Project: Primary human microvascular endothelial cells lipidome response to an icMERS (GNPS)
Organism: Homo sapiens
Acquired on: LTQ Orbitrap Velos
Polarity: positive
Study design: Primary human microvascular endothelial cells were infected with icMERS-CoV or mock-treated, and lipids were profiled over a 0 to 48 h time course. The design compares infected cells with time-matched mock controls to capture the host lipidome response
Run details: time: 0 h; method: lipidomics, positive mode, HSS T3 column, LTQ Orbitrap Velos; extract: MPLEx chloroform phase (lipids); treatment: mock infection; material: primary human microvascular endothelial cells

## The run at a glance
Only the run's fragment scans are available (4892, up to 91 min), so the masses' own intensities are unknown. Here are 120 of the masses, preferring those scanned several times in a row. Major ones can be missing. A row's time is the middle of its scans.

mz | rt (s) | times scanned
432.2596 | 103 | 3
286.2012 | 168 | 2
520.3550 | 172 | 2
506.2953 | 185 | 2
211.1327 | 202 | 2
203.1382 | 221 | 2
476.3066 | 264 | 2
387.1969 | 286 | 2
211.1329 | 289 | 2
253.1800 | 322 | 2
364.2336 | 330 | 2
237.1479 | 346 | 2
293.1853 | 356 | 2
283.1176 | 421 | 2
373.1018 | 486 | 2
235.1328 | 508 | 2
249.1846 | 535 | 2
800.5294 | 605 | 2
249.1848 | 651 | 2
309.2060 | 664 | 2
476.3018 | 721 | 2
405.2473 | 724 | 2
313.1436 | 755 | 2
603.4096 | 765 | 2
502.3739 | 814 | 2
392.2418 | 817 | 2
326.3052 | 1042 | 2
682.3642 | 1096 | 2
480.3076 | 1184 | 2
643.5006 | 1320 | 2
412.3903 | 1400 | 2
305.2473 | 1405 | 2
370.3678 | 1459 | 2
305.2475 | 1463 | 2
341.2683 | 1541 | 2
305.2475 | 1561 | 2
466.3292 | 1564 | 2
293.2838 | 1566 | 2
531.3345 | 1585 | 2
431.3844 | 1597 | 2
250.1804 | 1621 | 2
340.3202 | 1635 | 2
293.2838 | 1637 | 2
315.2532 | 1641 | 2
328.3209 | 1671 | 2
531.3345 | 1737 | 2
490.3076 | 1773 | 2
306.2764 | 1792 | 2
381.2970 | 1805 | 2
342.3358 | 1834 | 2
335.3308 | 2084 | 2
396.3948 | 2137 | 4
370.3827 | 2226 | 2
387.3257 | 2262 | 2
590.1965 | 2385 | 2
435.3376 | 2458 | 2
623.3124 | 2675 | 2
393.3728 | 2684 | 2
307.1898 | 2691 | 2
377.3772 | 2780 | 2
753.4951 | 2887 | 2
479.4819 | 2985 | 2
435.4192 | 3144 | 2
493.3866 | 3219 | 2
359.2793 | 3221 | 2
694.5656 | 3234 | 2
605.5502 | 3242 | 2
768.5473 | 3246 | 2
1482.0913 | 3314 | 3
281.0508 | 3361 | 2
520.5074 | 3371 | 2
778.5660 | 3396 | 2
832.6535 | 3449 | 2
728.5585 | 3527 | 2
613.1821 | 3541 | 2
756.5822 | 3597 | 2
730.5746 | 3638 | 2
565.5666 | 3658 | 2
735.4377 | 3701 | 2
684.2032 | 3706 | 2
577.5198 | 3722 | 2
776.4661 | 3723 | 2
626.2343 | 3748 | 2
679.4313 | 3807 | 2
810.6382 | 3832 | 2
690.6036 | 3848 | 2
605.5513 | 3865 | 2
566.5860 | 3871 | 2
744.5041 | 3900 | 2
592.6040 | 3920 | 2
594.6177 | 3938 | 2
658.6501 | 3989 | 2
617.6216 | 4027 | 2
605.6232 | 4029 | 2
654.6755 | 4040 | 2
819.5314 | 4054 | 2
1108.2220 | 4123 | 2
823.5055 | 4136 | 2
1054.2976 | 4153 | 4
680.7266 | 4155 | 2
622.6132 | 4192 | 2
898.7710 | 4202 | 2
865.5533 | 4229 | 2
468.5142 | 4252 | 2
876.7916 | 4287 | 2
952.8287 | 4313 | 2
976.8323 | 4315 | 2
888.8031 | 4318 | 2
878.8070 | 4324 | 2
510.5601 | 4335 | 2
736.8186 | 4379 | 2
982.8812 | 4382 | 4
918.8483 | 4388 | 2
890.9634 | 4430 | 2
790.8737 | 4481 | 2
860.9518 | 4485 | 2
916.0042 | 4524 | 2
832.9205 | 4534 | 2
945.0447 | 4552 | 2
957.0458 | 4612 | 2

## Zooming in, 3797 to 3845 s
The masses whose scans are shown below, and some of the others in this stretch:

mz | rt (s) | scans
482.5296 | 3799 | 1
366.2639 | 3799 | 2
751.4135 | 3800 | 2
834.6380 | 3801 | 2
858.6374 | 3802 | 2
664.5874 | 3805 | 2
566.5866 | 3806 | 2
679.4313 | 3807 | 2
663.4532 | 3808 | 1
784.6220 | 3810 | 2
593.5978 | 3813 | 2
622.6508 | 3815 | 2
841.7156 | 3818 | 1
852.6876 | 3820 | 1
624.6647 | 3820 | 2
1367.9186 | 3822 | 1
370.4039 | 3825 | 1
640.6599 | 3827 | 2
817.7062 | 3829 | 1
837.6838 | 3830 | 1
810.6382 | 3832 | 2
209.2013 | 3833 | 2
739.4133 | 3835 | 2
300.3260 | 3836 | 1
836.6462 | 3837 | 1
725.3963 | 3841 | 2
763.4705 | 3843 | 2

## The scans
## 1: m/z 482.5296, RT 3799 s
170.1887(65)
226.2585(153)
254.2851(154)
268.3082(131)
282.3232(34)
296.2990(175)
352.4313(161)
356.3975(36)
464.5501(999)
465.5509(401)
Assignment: The ion is C32H68NO+. This scan alone may not settle the call.

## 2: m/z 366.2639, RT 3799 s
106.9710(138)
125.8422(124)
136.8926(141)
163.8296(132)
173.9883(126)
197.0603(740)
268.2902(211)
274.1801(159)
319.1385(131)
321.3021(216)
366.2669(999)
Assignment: Best ion formula, uncertain: C21H36NO4+.

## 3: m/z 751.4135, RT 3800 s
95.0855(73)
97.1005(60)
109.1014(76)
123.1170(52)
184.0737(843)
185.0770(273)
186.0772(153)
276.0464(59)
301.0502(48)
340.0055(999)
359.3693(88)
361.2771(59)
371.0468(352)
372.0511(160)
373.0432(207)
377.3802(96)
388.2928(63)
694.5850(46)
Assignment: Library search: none. No confident formula. By mass alone: 123.1170 C9H15+, 109.1014 C8H13+, 95.0855 C7H11+.

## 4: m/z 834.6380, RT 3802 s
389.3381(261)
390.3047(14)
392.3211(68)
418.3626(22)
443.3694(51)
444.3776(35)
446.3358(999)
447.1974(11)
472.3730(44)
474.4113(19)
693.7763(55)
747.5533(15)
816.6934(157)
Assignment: The ion is C49H89NO7P+. This scan alone may not settle the call.

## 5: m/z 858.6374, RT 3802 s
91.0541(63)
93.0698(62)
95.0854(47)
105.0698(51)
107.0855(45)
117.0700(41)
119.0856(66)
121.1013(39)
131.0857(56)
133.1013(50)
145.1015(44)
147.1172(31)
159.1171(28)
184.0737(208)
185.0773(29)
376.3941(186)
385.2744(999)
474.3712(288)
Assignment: The ion is C51H89NO7P+. Confidence 0.98.
Peak formulas, by exact mass:
  91.0541: C7H7+
  93.0698: C7H9+
  95.0854: C7H11+
  105.0698: C8H9+
  107.0855: C8H11+
  117.0700: C9H9+
  119.0856: C9H11+
  131.0857: C10H11+
  133.1013: C10H13+
  145.1015: C11H13+
  184.0737: C5H15NO4P+
  376.3941: C26H50N+
  385.2744: C25H37O3+
  474.3712: C26H53NO4P+

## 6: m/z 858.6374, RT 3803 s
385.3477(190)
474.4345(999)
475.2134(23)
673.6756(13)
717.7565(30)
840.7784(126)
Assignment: The ion is C51H89NO7P+. This scan alone may not settle the call. Confidence 0.96.
Peak formulas, by exact mass:
  385.3477: C27H45O+

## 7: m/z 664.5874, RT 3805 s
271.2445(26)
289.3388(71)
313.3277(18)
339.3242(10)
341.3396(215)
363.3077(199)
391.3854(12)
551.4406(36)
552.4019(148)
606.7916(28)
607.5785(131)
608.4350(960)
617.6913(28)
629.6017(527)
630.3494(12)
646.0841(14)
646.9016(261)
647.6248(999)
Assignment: Best ion formula, uncertain: C41H78NO5+. This scan alone may not settle the call. Much of the strong signal is not assigned to this ion.

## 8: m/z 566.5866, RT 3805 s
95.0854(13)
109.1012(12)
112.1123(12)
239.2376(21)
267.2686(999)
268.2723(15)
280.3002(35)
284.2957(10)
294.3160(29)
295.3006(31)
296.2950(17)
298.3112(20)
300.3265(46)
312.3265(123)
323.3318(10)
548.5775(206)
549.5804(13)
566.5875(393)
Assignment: Likely formula C37H75NO2 ([M+H]+, ion C37H76NO2+). Confidence 0.88.
Peak formulas, by exact mass:
  267.2686: C18H35O+
  300.3265: C19H42NO+
  312.3265: C20H42NO+
  548.5775: C37H74NO+ loss of H2O
  566.5875: C37H76NO2+ precursor

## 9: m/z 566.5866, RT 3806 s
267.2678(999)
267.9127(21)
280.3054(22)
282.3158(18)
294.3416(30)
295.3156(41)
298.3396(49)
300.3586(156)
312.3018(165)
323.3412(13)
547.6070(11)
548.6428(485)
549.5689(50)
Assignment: Best ion formula, uncertain: C37H76NO2+. Confidence 0.65.
Peak formulas, by exact mass:
  267.2678: C18H35O+
Ranked candidates for C37H72O2 [M+NH4]+:
  [(Z)-nonadec-9-enyl] octadecanoate, CCCCCCCCCC=CCCCCCCCCOC(=O)CCCCCCCCCCCCCCCCC 0.11
  heptatriacontane-18,20-dione, CCCCCCCCCCCCCCCCCC(=O)CC(=O)CCCCCCCCCCCCCCCCC 0.04
  not listed 0.85

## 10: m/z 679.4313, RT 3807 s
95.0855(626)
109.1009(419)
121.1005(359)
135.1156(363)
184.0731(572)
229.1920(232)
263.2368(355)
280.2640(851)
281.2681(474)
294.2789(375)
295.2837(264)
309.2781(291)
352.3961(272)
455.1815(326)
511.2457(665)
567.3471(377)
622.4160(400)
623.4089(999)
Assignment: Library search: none. No confident formula. By mass alone: 109.1009 C8H13+, 95.0855 C7H11+.

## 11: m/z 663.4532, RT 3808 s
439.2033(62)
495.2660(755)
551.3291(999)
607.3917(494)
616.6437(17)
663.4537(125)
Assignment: [M+H]+ of C42H63O4P; probably Tris(2,4-di-tert-butylphenyl)phosphate, CC(C)(C)c1ccc(OP(=O)(Oc2ccc(C(C)(C)C)cc2C(C)(C)C)Oc2ccc(C(C)(C)C)cc2C(C)(C)C)c(C(C)(C)C)c1 or a near isomer. Confidence 0.75. Likely class: Organic phosphoric acids and derivatives.
Peak formulas, by exact mass:
  439.2033: C26H32O4P+
  495.2660: C30H40O4P+
  551.3291: C34H48O4P+
  607.3917: C38H56O4P+ loss of C4H8
  663.4537: C42H64O4P+ precursor
Ranked candidates for C42H63O4P [M+H]+:
  Tris(2,4-di-tert-butylphenyl)phosphate, CC(C)(C)c1ccc(OP(=O)(Oc2ccc(C(C)(C)C)cc2C(C)(C)C)Oc2ccc(C(C)(C)C)cc2C(C)(C)C)c(C(C)(C)C)c1 0.40
  tris(3,5-ditert-butylphenyl) phosphate, CC(C)(C)c1cc(OP(=O)(Oc2cc(C(C)(C)C)cc(C(C)(C)C)c2)Oc2cc(C(C)(C)C)cc(C(C)(C)C)c2)cc(C(C)(C)C)c1 0.04
  not listed 0.56

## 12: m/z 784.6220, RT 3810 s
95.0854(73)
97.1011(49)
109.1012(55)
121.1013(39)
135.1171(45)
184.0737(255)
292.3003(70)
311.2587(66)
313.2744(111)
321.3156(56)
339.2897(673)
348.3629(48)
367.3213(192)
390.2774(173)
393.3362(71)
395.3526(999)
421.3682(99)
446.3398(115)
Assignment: [M+H]+ of PE O-40:3, C45H86NO7P. Confidence 0.99.
Peak formulas, by exact mass:
  95.0854: C7H11+
  97.1011: C7H13+
  109.1012: C8H13+
  135.1171: C10H15+
  184.0737: C5H15NO4P+
  292.3003: C20H38N+
  311.2587: C19H35O3+
  313.2744: C19H37O3+
  321.3156: C22H41O+
  339.2897: C21H39O3+
  348.3629: C24H46N+
  367.3213: C23H43O3+
  390.2774: C20H41NO4P+
  393.3362: C25H45O3+
  395.3526: C25H47O3+
  421.3682: C27H49O3+
  446.3398: C24H49NO4P+

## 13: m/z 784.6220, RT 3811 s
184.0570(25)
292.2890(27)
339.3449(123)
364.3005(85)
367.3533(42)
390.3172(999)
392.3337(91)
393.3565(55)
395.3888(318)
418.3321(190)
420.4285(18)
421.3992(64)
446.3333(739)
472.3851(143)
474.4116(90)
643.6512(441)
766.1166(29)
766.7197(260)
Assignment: A weak lead: PE 40:1, C45H88NO8P, [M+H-H2O]+.

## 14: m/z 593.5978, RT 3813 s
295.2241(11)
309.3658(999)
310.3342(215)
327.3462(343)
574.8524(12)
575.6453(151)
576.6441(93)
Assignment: The ion is C38H77N2O2+. This scan alone may not settle the call. Much of the strong signal is not assigned to this ion.

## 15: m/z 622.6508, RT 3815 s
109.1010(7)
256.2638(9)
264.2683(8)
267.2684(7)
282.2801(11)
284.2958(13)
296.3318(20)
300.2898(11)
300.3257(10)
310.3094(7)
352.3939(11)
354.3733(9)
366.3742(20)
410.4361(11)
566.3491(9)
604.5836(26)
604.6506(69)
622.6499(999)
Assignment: Best ion formula, uncertain: C41H84NO2+. This scan alone may not settle the call. Confidence 0.86.
Peak formulas, by exact mass:
  109.1010: C8H13+
  256.2638: C16H34NO+
  264.2683: C18H34N+
  267.2684: C18H35O+
  282.2801: C18H36NO+
  284.2958: C18H38NO+
  296.3318: C20H42N+
  300.2898: C18H38NO2+
  300.3257: C19H42NO+
  310.3094: C20H40NO+
  352.3939: C24H50N+
  354.3733: C23H48NO+
  366.3742: C24H48NO+
  410.4361: C27H56NO+
  622.6499: C41H84NO2+ precursor

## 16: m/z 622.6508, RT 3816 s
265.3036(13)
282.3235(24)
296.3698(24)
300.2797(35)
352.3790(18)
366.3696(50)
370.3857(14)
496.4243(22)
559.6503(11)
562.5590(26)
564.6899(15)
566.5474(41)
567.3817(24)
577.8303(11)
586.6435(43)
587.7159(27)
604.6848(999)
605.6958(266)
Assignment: Reads as inorganic or metal-containing ion. Confidence 0.65.

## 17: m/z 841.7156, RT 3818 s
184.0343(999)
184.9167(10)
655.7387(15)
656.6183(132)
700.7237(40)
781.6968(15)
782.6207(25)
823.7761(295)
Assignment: Best ion formula, uncertain: C49H98N2O6P+. This scan alone may not settle the call. Much of the strong signal is not assigned to this ion.

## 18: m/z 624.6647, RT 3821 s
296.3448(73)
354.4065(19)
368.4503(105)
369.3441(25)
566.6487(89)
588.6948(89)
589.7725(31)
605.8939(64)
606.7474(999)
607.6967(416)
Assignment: Best ion formula, uncertain: C41H86NO2+.

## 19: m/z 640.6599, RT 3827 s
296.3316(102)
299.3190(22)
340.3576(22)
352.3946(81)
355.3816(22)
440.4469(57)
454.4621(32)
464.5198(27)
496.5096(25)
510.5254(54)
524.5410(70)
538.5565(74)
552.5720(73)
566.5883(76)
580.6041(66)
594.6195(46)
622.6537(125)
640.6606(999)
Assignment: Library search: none. No confident formula. Precursor loses C2H6O to 594.6195.

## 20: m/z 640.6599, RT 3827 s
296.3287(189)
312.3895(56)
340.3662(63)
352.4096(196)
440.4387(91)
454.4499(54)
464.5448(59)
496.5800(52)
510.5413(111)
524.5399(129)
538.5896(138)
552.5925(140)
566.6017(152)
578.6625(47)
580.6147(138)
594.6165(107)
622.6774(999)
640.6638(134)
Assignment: Reads as inorganic or metal-containing ion. Confidence 0.65.

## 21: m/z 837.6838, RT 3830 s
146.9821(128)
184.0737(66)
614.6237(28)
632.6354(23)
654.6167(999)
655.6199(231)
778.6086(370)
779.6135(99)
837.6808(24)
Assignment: Likely formula C47H95N2O6P ([M+Na]+, ion C47H95N2NaO6P+). Confidence 0.99.
Peak formulas, by exact mass:
  146.9821: C2H5NaO4P+
  778.6086: C44H86NNaO6P+ loss of C3H9N
  837.6808: C47H95N2NaO6P+ precursor

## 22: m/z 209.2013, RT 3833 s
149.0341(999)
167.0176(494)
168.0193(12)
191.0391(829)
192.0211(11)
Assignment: The ion is C13H25N2+. This scan alone may not settle the call. Much of the strong signal is not assigned to this ion.

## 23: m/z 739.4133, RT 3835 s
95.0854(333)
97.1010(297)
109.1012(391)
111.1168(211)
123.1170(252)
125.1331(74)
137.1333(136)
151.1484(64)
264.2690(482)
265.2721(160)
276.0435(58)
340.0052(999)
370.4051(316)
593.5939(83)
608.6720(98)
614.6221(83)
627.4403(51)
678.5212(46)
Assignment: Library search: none. No confident formula. By mass alone: 151.1484 C11H19+, 137.1333 C10H17+, 125.1331 C9H17+, 123.1170 C9H15+, 111.1168 C8H15+, 109.1012 C8H13+, 97.1010 C7H13+, 95.0854 C7H11+.

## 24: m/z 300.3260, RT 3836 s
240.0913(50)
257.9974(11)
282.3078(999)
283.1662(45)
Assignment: Best ion formula, uncertain: C19H42NO+. Much of the strong signal is not assigned to this ion.

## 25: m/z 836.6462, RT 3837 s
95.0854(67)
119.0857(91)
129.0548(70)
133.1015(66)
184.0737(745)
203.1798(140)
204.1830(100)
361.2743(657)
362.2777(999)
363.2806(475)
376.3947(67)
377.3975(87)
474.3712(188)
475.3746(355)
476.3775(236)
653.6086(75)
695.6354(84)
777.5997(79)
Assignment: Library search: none. No confident formula. By mass alone: 133.1015 C10H13+, 129.0548 C6H9O3+, 119.0857 C9H11+, 95.0854 C7H11+.

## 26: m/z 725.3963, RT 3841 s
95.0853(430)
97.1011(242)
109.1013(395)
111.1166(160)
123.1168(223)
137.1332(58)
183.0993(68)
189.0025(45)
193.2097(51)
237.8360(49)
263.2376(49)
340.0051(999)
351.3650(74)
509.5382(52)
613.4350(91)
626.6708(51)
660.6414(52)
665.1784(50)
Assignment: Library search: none. No confident formula. By mass alone: 137.1332 C10H17+, 123.1168 C9H15+, 111.1166 C8H15+, 109.1013 C8H13+, 97.1011 C7H13+, 95.0853 C7H11+.

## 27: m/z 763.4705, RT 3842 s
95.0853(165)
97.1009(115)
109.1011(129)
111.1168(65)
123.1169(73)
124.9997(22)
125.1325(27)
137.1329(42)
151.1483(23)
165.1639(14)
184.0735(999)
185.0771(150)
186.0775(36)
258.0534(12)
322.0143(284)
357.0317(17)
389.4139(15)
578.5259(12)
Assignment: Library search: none. No confident formula. By mass alone: 123.1169 C9H15+, 111.1168 C8H15+, 109.1011 C8H13+, 97.1009 C7H13+, 95.0853 C7H11+.

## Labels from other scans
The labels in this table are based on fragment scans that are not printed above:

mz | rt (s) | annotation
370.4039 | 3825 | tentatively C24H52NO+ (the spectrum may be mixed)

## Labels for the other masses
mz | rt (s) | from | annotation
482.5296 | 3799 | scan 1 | probably C32H68NO+
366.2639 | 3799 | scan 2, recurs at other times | tentatively C21H36NO4+ (perhaps background, or a peak's tail)
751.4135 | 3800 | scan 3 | unknown
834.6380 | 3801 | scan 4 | probably C49H89NO7P+
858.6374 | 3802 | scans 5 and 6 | C51H89NO7P+
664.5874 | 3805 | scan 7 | tentatively C41H78NO5+ (the spectrum may be mixed)
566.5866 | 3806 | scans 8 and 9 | probably C37H75NO2 [M+H]+
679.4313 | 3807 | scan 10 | unknown
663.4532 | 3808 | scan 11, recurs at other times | likely Tris(2,4-di-tert-butylphenyl)phosphate or an isomer, C42H63O4P [M+H]+, usually a lab contaminant (perhaps background, or a peak's tail)
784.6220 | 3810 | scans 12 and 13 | PE O-40:3, C45H86NO7P [M+H]+
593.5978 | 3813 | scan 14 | probably C38H77N2O2+ (the spectrum may be mixed)
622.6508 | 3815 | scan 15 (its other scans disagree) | tentatively C41H84NO2+
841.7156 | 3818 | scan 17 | tentatively C49H98N2O6P+ (the spectrum may be mixed)
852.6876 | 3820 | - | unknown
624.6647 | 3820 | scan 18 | tentatively C41H86NO2+
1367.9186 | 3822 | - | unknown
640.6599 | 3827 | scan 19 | unknown
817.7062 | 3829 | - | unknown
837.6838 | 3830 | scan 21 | probably C47H95N2O6P [M+Na]+
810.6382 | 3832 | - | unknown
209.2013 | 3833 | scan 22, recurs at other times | probably C13H25N2+ (the spectrum may be mixed) (perhaps background, or a peak's tail)
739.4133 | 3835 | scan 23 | unknown
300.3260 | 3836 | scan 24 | tentatively C19H42NO+ (the spectrum may be mixed)
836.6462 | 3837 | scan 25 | unknown
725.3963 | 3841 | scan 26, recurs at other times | unknown (perhaps background, or a peak's tail)
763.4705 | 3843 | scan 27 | unknown